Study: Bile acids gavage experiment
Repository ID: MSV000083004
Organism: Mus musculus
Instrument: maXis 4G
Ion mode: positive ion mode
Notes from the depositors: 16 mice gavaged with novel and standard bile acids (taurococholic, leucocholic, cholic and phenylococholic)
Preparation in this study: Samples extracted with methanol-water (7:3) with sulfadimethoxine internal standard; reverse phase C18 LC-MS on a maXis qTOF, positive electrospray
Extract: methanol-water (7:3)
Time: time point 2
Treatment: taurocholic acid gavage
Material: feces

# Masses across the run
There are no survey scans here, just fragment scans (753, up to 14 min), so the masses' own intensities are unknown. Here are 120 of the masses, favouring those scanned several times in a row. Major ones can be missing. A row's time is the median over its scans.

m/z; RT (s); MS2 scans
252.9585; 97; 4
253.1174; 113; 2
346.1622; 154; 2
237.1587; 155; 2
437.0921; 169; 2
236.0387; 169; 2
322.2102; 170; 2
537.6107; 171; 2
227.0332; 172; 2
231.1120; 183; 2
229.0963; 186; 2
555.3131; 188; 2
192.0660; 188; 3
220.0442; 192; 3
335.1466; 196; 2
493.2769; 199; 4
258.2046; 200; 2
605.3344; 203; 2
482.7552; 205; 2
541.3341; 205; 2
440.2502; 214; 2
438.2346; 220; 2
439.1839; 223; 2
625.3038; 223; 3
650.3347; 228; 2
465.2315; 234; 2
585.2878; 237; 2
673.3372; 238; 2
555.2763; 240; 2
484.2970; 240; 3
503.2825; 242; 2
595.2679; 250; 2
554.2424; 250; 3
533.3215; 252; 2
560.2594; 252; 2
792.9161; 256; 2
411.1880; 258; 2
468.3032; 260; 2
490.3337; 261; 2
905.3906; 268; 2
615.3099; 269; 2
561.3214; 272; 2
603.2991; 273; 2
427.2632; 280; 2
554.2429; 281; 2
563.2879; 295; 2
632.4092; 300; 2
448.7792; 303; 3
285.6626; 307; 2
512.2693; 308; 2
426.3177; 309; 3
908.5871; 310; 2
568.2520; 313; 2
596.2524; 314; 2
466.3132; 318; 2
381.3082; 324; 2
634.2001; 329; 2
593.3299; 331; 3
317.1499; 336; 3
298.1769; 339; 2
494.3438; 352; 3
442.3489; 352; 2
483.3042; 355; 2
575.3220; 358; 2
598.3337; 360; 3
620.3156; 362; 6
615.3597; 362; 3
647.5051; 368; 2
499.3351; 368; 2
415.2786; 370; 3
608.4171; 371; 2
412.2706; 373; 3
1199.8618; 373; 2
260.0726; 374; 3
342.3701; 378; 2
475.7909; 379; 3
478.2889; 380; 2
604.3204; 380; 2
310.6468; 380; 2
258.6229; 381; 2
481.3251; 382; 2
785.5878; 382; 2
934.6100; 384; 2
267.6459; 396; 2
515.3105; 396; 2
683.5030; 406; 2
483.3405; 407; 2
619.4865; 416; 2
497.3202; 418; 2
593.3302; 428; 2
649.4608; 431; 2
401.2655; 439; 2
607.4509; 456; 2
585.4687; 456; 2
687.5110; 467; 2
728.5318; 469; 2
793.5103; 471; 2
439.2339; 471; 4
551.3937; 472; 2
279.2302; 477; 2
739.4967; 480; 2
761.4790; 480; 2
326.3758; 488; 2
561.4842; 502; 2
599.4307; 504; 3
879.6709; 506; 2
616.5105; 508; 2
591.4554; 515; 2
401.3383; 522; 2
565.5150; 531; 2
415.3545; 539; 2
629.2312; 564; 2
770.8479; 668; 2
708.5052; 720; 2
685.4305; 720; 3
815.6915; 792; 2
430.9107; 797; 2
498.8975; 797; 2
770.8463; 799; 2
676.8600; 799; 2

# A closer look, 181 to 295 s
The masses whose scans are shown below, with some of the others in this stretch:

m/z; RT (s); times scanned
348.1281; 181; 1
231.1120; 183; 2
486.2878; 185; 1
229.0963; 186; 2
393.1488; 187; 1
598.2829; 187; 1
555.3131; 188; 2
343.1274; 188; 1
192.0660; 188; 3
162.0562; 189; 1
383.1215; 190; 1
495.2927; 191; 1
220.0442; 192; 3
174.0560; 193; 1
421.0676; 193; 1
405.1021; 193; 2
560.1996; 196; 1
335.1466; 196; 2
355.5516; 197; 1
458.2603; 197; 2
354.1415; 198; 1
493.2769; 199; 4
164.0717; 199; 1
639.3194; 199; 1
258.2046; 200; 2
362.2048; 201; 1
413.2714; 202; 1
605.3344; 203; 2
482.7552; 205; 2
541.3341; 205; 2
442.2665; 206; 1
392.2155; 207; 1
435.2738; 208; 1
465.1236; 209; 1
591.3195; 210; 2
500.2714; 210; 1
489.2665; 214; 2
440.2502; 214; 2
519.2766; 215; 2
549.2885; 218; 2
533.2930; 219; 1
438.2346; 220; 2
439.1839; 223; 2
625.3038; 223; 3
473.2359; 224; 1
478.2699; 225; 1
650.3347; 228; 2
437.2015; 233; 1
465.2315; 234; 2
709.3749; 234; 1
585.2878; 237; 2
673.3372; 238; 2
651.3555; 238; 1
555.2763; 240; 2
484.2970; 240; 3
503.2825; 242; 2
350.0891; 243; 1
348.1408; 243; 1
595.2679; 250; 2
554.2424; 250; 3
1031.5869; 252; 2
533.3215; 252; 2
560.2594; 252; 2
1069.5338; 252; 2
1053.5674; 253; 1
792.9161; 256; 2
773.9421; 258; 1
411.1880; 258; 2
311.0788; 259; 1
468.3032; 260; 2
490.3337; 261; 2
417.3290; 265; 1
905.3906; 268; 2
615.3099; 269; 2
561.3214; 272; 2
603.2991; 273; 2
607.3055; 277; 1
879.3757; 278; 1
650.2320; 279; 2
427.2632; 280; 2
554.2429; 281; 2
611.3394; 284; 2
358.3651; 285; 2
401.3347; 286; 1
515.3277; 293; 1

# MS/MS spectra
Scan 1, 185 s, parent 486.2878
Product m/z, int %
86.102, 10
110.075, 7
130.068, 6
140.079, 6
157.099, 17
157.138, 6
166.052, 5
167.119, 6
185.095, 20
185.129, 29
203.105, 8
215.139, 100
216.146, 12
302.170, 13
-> Ion C22H40N5O7+, likely [M+H]+ of C22H39N5O7; structure open. Confidence 0.91. Class: Polypeptides. This scan alone may not settle the call.
Ranked candidates for C22H39N5O7 [M+H]+: CC(C)CC(N)C(=O)NC(C)C(=O)NC(CO)C(=O)N1CCCC1C(=O)NC(C(=O)O)C(C)C (in silico): 8%; CC(C)CC(NC(=O)C(C)N)C(=O)NC(CO)C(=O)N1CCCC1C(=O)NC(C(=O)O)C(C)C (in silico): 3%; none of these: 89%
Assigned peaks: 302.170: C8H24N5O7+; 216.146: C8H18N5O2+; 215.139: C10H19N2O3+; 203.105: C8H15N2O4+; 185.129: C9H17N2O2+; 167.119: C9H15N2O+; 166.052: C8H8NO3+; 157.099: C7H13N2O2+

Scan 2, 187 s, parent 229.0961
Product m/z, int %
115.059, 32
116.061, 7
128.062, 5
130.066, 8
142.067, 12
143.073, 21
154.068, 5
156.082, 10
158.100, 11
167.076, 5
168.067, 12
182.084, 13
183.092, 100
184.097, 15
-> Ion C13H13N2O2+, likely [M+H]+ of C13H12N2O2; structure open. Confidence 0.90.
Ranked candidates for C13H12N2O2 [M+H]+: CC1=NC(C(=O)O)Cc2c1[nH]c1ccccc21: 15%; 2-(4,9-dihydro-3H-pyrido[3,4-b]indol-1-yl)acetic acid, O=C(O)CC1=NCCc2c1[nH]c1ccccc21: 3%; none of these: 82%
Assigned peaks: 183.092: C12H11N2+ loss of CH2O2; 156.082: C11H10N+ loss of C2H3NO2; 130.066: C9H8N+ loss of C4H5NO2

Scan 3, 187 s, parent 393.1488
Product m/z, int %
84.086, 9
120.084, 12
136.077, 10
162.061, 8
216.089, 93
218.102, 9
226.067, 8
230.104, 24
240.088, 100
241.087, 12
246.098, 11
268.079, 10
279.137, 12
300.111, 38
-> Ion C16H21N6O6+, likely [M+H]+ of C16H20N6O6; structure open. Confidence 0.76.
Ranked candidates for C16H20N6O6 [M+H]+: COC(=O)NC(C(=O)OC)C(O)Cc1c(C)nc2n(C)c3nc[nH]c3c(=O)n12: 44%; none of these: 56%
Assigned peaks: 300.111: C14H14N5O3+ loss of C2H7NO3; 218.102: C9H16NO5+; 136.077: C8H10NO+

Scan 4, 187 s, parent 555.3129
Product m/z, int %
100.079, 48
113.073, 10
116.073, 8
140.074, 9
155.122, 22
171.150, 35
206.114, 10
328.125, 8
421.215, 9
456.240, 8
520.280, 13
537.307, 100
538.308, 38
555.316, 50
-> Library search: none. No formula scored well. Neutral losses: H2O to 537.307, H2O + NH3 to 520.280.

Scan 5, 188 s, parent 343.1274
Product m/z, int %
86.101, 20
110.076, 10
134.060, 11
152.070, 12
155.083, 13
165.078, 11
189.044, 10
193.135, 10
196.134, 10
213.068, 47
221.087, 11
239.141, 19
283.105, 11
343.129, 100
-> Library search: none. No formula scored well.

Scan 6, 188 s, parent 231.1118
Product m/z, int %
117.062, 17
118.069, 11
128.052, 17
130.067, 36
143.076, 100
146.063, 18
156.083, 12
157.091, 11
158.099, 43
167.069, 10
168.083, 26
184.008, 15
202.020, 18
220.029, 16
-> Composition C13H15N2O2+; not identified further. This scan alone may not settle the call. Much of the strong signal is not assigned to this ion.

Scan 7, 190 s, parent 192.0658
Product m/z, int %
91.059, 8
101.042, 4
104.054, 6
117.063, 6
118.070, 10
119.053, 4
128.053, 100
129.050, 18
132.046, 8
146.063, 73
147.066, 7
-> [M+H]+ of C7H13NO3S; best candidate, uncertain: N-acetyl-dl-methionine, CSCCC(NC(C)=O)C(=O)O. Confidence 0.51.
Ranked candidates for C7H13NO3S [M+H]+: N-acetyl-dl-methionine, CSCCC(NC(C)=O)C(=O)O: 51%; CC(=O)CNC(CCS)C(=O)O: 5%; none of these: 44%
Assigned peaks: 128.053: C6H10NS+ loss of CH2O2 + H2O; 118.070: C5H12NS+ loss of C2H2O3; 104.054: C4H10NS+ loss of C3H4O3; 91.059: C4H11S+

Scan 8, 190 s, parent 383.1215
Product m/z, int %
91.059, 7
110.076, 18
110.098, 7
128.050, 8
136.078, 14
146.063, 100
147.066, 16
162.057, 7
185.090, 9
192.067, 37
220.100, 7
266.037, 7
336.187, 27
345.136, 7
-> Tentative composition C20H19N2O6+. Another ion of the same compound would help confirm this. Much of the strong signal is not assigned to this ion.

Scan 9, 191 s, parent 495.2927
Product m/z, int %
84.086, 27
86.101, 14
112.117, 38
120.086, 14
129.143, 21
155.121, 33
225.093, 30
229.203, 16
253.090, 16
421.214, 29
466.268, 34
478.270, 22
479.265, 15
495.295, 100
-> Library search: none. No formula scored well. Neutral losses: NH3 to 478.270.

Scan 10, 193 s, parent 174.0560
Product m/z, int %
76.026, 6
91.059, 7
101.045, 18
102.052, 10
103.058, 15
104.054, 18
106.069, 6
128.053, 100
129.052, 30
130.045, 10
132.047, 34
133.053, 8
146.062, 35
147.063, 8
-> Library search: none. No formula scored well. Neutral losses: C2H2O to 132.047, CH2O2 to 128.053.

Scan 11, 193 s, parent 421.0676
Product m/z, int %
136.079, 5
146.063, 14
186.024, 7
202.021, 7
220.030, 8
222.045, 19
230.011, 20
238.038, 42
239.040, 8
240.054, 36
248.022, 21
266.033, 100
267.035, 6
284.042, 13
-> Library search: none. Formula candidates: C18H17N2O8S+, score 0.22.

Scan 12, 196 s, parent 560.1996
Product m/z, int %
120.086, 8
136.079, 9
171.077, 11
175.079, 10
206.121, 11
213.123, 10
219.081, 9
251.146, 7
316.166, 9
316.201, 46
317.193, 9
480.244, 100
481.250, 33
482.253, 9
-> Tentative composition C25H35N3NaO8S+. Another ion of the same compound would help confirm this.

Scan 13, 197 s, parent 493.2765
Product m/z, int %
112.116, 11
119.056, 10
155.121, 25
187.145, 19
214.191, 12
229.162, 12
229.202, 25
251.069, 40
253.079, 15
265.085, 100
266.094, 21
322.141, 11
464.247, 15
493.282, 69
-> Tentatively O=C1C2c3cc(ccc3OC2c2ccc(O)cc2)C2CC(O)=NCCCN1CCCCNCCCN2 or a related isomer (C28H36N4O4, [M+H]+). This scan alone may not settle the call. Confidence 0.50.
Ranked candidates for C28H36N4O4 [M+H]+: O=C1C2c3cc(ccc3OC2c2ccc(O)cc2)C2CC(O)=NCCCN1CCCCNCCCN2: 28%; O=C1CC2NCCCNCCCCN(CCCN1)C(=O)C=Cc1ccc(O)c(c1)Oc1ccc2cc1: 10%; O=C1CC2NCCCNCCCCN(CCCN1)C(=O)C1c3c(cccc32)OC1c1ccc(O)cc1: 9%; O=C1CC2NCCCCNCCCN(CCCN1)C(=O)C1c3cc2ccc3OC1c1ccc(O)cc1: 5%; none of these: 48%
Assigned peaks: 493.282: precursor; 266.094: C15H12N3O2+; 229.202: C11H25N4O+; 229.162: C16H21O+; 214.191: C11H24N3O+; 187.145: C9H19N2O2+

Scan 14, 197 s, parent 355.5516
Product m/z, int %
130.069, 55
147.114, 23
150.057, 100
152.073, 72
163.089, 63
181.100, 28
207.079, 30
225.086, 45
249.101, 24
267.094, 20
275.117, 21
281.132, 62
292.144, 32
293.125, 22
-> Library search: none. No formula scored well.

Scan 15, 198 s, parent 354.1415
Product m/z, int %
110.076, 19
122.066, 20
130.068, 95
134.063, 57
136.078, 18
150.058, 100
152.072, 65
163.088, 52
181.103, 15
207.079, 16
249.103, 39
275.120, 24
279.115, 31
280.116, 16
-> Ion C19H20N3O4+, likely [M+H]+ of C19H19N3O4; structure open.

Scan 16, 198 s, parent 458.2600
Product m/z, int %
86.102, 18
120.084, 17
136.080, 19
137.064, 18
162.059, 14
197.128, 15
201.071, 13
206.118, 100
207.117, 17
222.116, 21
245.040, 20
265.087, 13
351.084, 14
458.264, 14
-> Ion C25H36N3O5+, likely [M+H]+ of C25H35N3O5; structure open. This scan alone may not settle the call. Confidence 0.88.
Assigned peaks: 458.264: precursor; 207.117: C16H15+; 206.118: C12H16NO2+; 201.071: C16H9+; 197.128: C10H17N2O2+

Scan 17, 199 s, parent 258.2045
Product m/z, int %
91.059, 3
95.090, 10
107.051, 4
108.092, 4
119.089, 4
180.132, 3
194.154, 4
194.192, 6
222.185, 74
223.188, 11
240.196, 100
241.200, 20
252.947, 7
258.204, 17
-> Ion C14H28NO3+, likely [M+H]+ of C14H27NO3; structure open. Confidence 0.90.
Ranked candidates for C14H27NO3 [M+H]+: CC1NC(CCCCCCCC(=O)O)CCC1O: 12%; none of these: 88%
Assigned peaks: 240.196: C14H26NO2+ loss of H2O; 222.185: C14H24NO+ loss of 2 H2O; 194.192: C13H24N+ loss of CH2O2 + H2O

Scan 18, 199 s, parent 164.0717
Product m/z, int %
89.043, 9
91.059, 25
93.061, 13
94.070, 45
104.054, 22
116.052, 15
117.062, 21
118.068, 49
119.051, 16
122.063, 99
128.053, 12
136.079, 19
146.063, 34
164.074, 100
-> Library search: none. No formula scored well. Neutral losses: H2O to 146.063, CO to 136.079, C2H2O to 122.063, CH2O2 to 118.068.

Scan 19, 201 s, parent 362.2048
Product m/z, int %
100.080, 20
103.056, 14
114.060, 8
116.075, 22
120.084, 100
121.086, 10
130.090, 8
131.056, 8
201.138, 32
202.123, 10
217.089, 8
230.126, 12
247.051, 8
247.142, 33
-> Ion C19H28N3O4+, likely [M+H]+ of C19H27N3O4; structure open. Much of the strong signal is not assigned to this ion.

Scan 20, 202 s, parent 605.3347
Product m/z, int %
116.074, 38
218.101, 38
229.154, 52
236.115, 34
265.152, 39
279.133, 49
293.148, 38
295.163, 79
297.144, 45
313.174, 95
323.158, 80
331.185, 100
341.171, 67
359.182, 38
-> Ion C27H49N4O11+, likely [M+H]+ of C27H48N4O11; structure open. Confidence 0.91. Class: Carboxylic acids and derivatives.
Assigned peaks: 295.163: C10H23N4O6+; 293.148: C10H21N4O6+; 265.152: C9H21N4O5+; 236.115: C9H18NO6+; 229.154: C11H21N2O3+

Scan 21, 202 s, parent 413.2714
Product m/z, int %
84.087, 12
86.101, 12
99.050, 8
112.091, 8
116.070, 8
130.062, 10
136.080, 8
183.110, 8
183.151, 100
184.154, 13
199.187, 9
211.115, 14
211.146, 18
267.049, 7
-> Tentative composition C20H37N4O5+. Confidence 0.56.
Assigned peaks: 211.146: C11H19N2O2+; 211.115: C15H15O+; 183.151: C10H19N2O+; 183.110: C4H15N4O4+; 130.062: C4H8N3O2+; 116.070: C5H10NO2+

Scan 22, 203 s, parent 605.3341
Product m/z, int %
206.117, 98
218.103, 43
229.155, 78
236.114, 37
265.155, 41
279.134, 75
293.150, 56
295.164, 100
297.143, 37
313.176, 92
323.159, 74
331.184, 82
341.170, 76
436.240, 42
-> Ion C27H49N4O11+, likely [M+H]+ of C27H48N4O11; structure open. This scan alone may not settle the call. Confidence 0.85.
Assigned peaks: 323.159: C11H23N4O7+; 313.176: C15H25N2O5+; 297.143: C9H21N4O7+; 293.150: C15H21N2O4+; 279.134: C14H19N2O4+; 265.155: C14H21N2O3+; 236.114: C9H18NO6+; 229.155: C11H21N2O3+; 218.103: C9H16NO5+

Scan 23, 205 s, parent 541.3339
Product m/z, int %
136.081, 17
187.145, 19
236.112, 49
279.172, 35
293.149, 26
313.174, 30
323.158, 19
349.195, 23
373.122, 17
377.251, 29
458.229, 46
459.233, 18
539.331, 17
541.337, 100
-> Tentative composition C30H45N4O5+. This scan alone may not settle the call. Confidence 0.73.
Assigned peaks: 541.337: precursor; 377.251: C26H33O2+; 293.149: C15H21N2O4+; 279.172: C15H23N2O3+; 187.145: C9H19N2O2+

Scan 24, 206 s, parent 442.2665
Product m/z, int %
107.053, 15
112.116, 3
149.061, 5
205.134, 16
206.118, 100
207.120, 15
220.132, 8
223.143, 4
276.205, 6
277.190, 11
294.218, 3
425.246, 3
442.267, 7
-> Ion C25H36N3O4+, likely [M+H]+ of C25H35N3O4; structure open. Confidence 0.87. Class: Phenols.
Ranked candidates for C25H35N3O4 [M+H]+: NCCCCN(CCCNC(=O)CCc1ccc(O)cc1)C(=O)CCc1ccc(O)cc1 (in silico): 11%; O=C(CCc1ccc(O)cc1)NCCCCNCCCNC(=O)CCc1ccc(O)cc1 (in silico): 5%; none of these: 84%
Assigned peaks: 220.132: C8H18N3O4+; 206.118: C12H16NO2+; 205.134: C12H17N2O+; 149.061: C9H9O2+

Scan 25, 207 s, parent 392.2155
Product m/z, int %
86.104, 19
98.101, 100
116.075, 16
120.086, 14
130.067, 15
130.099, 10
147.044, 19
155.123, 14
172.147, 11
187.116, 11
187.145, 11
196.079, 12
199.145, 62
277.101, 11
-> Tentative composition C20H30N3O5+. This spectrum alone may not be enough to confirm it. Much of the strong signal is not assigned to this ion.

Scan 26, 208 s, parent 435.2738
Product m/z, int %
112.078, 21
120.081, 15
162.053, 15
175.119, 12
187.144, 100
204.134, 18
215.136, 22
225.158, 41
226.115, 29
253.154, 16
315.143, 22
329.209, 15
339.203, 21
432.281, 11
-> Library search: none. No formula scored well. Small ions: 120.081 C8H10N+.

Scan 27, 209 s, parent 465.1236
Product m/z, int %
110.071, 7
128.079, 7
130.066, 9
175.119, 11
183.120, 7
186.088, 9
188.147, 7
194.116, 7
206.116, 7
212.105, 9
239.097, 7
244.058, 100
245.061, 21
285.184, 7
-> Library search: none. Formula candidates: C20H25N4O5S2+, score 0.10. Small ions: 130.066 C9H8N+.

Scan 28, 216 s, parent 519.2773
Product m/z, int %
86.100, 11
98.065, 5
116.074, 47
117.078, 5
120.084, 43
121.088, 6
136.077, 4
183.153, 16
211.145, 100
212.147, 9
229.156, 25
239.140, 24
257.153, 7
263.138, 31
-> Composition C26H39N4O7+; not identified further. Confidence 0.91. Class: Carboxylic acids and derivatives.
Assigned peaks: 263.138: C9H19N4O5+; 257.153: C12H21N2O4+; 239.140: C12H19N2O3+; 229.156: C11H21N2O3+; 211.145: C11H19N2O2+; 136.077: C8H10NO+

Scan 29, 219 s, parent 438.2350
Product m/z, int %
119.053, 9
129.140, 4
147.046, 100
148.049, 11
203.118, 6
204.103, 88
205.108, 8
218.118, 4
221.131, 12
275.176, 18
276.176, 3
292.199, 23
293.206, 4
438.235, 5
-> [M+H]+ of C25H31N3O4. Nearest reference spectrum Dicoumaroyl Spermidine, c1cc(C=CC(=O)NCCCCNCCCNC(=O)C=Cc2ccc(O)cc2)ccc1O; the fit is partial, so an isomer is as likely.
Assigned peaks: 276.176: C20H22N+; 275.176: C16H23N2O2+; 204.103: C12H14NO2+; 203.118: C12H15N2O+; 147.046: C9H7O2+; 129.140: C7H17N2+

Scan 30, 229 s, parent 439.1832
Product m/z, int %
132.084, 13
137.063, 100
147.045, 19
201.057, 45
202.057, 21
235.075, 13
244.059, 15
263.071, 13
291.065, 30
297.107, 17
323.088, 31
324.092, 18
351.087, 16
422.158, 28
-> Tentative composition C24H27N2O6+. This scan alone may not settle the call.

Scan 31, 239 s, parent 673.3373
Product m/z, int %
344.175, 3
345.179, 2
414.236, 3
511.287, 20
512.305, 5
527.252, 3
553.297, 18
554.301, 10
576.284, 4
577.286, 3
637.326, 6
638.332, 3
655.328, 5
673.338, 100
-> Best formula C38H45FN4O6 as [M+H]+; not identified further.
Assigned peaks: 673.338: precursor; 655.328: C38H44FN4O5+ loss of H2O; 637.326: C38H42FN4O4+ loss of 2 H2O; 414.236: C27H29FN3+

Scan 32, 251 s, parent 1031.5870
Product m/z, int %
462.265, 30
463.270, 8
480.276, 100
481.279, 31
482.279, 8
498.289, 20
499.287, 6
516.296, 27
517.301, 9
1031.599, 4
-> Composition C52H91N2O14S2+; not identified further. Confidence 0.94. Class: Steroids and steroid derivatives.
Assigned peaks: 1031.599: precursor; 462.265: C29H36NO4+

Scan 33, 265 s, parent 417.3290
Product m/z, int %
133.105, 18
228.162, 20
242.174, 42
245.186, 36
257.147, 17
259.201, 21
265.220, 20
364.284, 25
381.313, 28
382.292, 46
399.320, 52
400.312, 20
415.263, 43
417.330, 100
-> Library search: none. No formula scored well. Neutral losses: 2 H2O to 381.313.

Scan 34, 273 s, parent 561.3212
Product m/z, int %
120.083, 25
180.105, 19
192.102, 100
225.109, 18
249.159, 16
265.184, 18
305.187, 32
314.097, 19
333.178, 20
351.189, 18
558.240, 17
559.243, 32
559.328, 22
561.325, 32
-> Ion C29H45N4O7+, likely [M+H]+ of C29H44N4O7; structure open. This scan alone may not settle the call. Confidence 0.87.
Assigned peaks: 561.325: precursor; 351.189: C13H27N4O7+; 333.178: C13H25N4O6+; 305.187: C17H25N2O3+; 225.109: C7H17N2O6+

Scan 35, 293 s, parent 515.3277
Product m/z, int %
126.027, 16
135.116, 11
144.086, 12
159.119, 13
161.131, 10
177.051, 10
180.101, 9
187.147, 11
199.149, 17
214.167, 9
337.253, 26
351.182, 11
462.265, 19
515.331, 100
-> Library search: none. No formula scored well. Small ions: 159.119 C12H15+.

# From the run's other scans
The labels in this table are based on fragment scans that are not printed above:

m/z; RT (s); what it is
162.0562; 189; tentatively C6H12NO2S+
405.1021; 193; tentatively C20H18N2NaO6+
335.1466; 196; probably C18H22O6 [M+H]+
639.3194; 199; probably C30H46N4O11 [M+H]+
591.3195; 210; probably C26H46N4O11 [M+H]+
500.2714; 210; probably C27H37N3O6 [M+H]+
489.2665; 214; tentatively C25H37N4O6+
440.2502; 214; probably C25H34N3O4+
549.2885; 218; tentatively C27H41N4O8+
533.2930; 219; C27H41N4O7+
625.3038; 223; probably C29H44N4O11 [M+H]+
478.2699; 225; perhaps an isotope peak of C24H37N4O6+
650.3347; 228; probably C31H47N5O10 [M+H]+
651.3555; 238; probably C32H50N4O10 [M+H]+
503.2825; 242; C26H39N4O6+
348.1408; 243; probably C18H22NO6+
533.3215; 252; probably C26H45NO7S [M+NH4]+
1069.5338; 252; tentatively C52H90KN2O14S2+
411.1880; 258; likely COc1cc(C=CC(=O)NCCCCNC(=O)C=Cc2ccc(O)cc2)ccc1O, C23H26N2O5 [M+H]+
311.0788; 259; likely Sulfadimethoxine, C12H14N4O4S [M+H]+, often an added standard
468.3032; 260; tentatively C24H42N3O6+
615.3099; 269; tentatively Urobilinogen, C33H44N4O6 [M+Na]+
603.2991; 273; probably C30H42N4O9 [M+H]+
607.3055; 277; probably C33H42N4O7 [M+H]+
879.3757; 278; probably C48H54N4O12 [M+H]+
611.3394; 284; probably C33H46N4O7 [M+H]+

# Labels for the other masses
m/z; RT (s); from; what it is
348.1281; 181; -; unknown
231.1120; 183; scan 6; probably C13H15N2O2+ (the spectrum may be mixed)
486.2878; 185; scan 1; probably C22H39N5O7 [M+H]+
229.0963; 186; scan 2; probably C13H12N2O2 [M+H]+
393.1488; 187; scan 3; probably C16H20N6O6 [M+H]+
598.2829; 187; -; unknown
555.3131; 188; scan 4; unknown
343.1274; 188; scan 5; unknown
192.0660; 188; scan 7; tentatively N-acetyl-dl-methionine, C7H13NO3S [M+H]+
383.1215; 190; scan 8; tentatively C20H19N2O6+ (the spectrum may be mixed)
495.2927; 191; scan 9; unknown
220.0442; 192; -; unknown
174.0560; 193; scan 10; unknown
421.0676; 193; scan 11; unknown
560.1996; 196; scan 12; tentatively C25H35N3NaO8S+
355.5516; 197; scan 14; unknown
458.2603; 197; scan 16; probably C25H35N3O5 [M+H]+
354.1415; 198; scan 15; probably C19H19N3O4 [M+H]+
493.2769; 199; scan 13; tentatively O=C1C2c3cc(ccc3OC2c2ccc(O)cc2)C2CC(O)=NCCCN1CCCCNCCCN2 or an isomer, C28H36N4O4 [M+H]+
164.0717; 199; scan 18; unknown
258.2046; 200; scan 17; probably C14H27NO3 [M+H]+
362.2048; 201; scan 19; probably C19H27N3O4 [M+H]+ (the spectrum may be mixed)
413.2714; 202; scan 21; tentatively C20H37N4O5+
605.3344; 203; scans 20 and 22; probably C27H48N4O11 [M+H]+
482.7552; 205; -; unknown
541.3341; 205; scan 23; tentatively C30H45N4O5+
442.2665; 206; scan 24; probably C25H35N3O4 [M+H]+
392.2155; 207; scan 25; tentatively C20H30N3O5+ (the spectrum may be mixed)
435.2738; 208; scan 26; unknown
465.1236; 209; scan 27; unknown
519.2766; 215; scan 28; C26H39N4O7+
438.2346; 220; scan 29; tentatively Dicoumaroyl Spermidine or an isomer, C25H31N3O4 [M+H]+
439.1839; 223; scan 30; tentatively C24H27N2O6+
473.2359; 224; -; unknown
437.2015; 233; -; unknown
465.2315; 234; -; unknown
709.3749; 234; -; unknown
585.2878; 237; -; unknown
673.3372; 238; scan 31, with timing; probably C38H45FN4O6 [M+H]+, though it may just be [M+Na]+ of the molecule that gives 651.3555 (C32H50N4O10)
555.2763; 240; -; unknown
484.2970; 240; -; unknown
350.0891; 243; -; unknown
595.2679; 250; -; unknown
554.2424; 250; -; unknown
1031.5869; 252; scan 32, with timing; probably [2M+H]+ of the molecule that gives 533.3215 (C26H45NO7S)
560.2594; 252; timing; probably [M+2Na-H]+ of the molecule that gives 533.3215 (C26H45NO7S)
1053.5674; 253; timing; probably [2M+Na]+ of the molecule that gives 533.3215 (C26H45NO7S)
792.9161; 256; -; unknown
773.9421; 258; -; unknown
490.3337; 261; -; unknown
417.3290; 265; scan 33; unknown
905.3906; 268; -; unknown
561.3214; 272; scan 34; probably C29H44N4O7 [M+H]+
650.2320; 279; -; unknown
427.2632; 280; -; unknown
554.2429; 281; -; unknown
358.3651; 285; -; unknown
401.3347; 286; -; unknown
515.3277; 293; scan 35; unknown

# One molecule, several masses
- At 252 s, 4 masses probably come from one molecule, C26H45NO7S: 533.3215 [M+NH4]+, 560.2594 [M+2Na-H]+, 1031.5869 [2M+H]+ and 1053.5674 [2M+Na]+.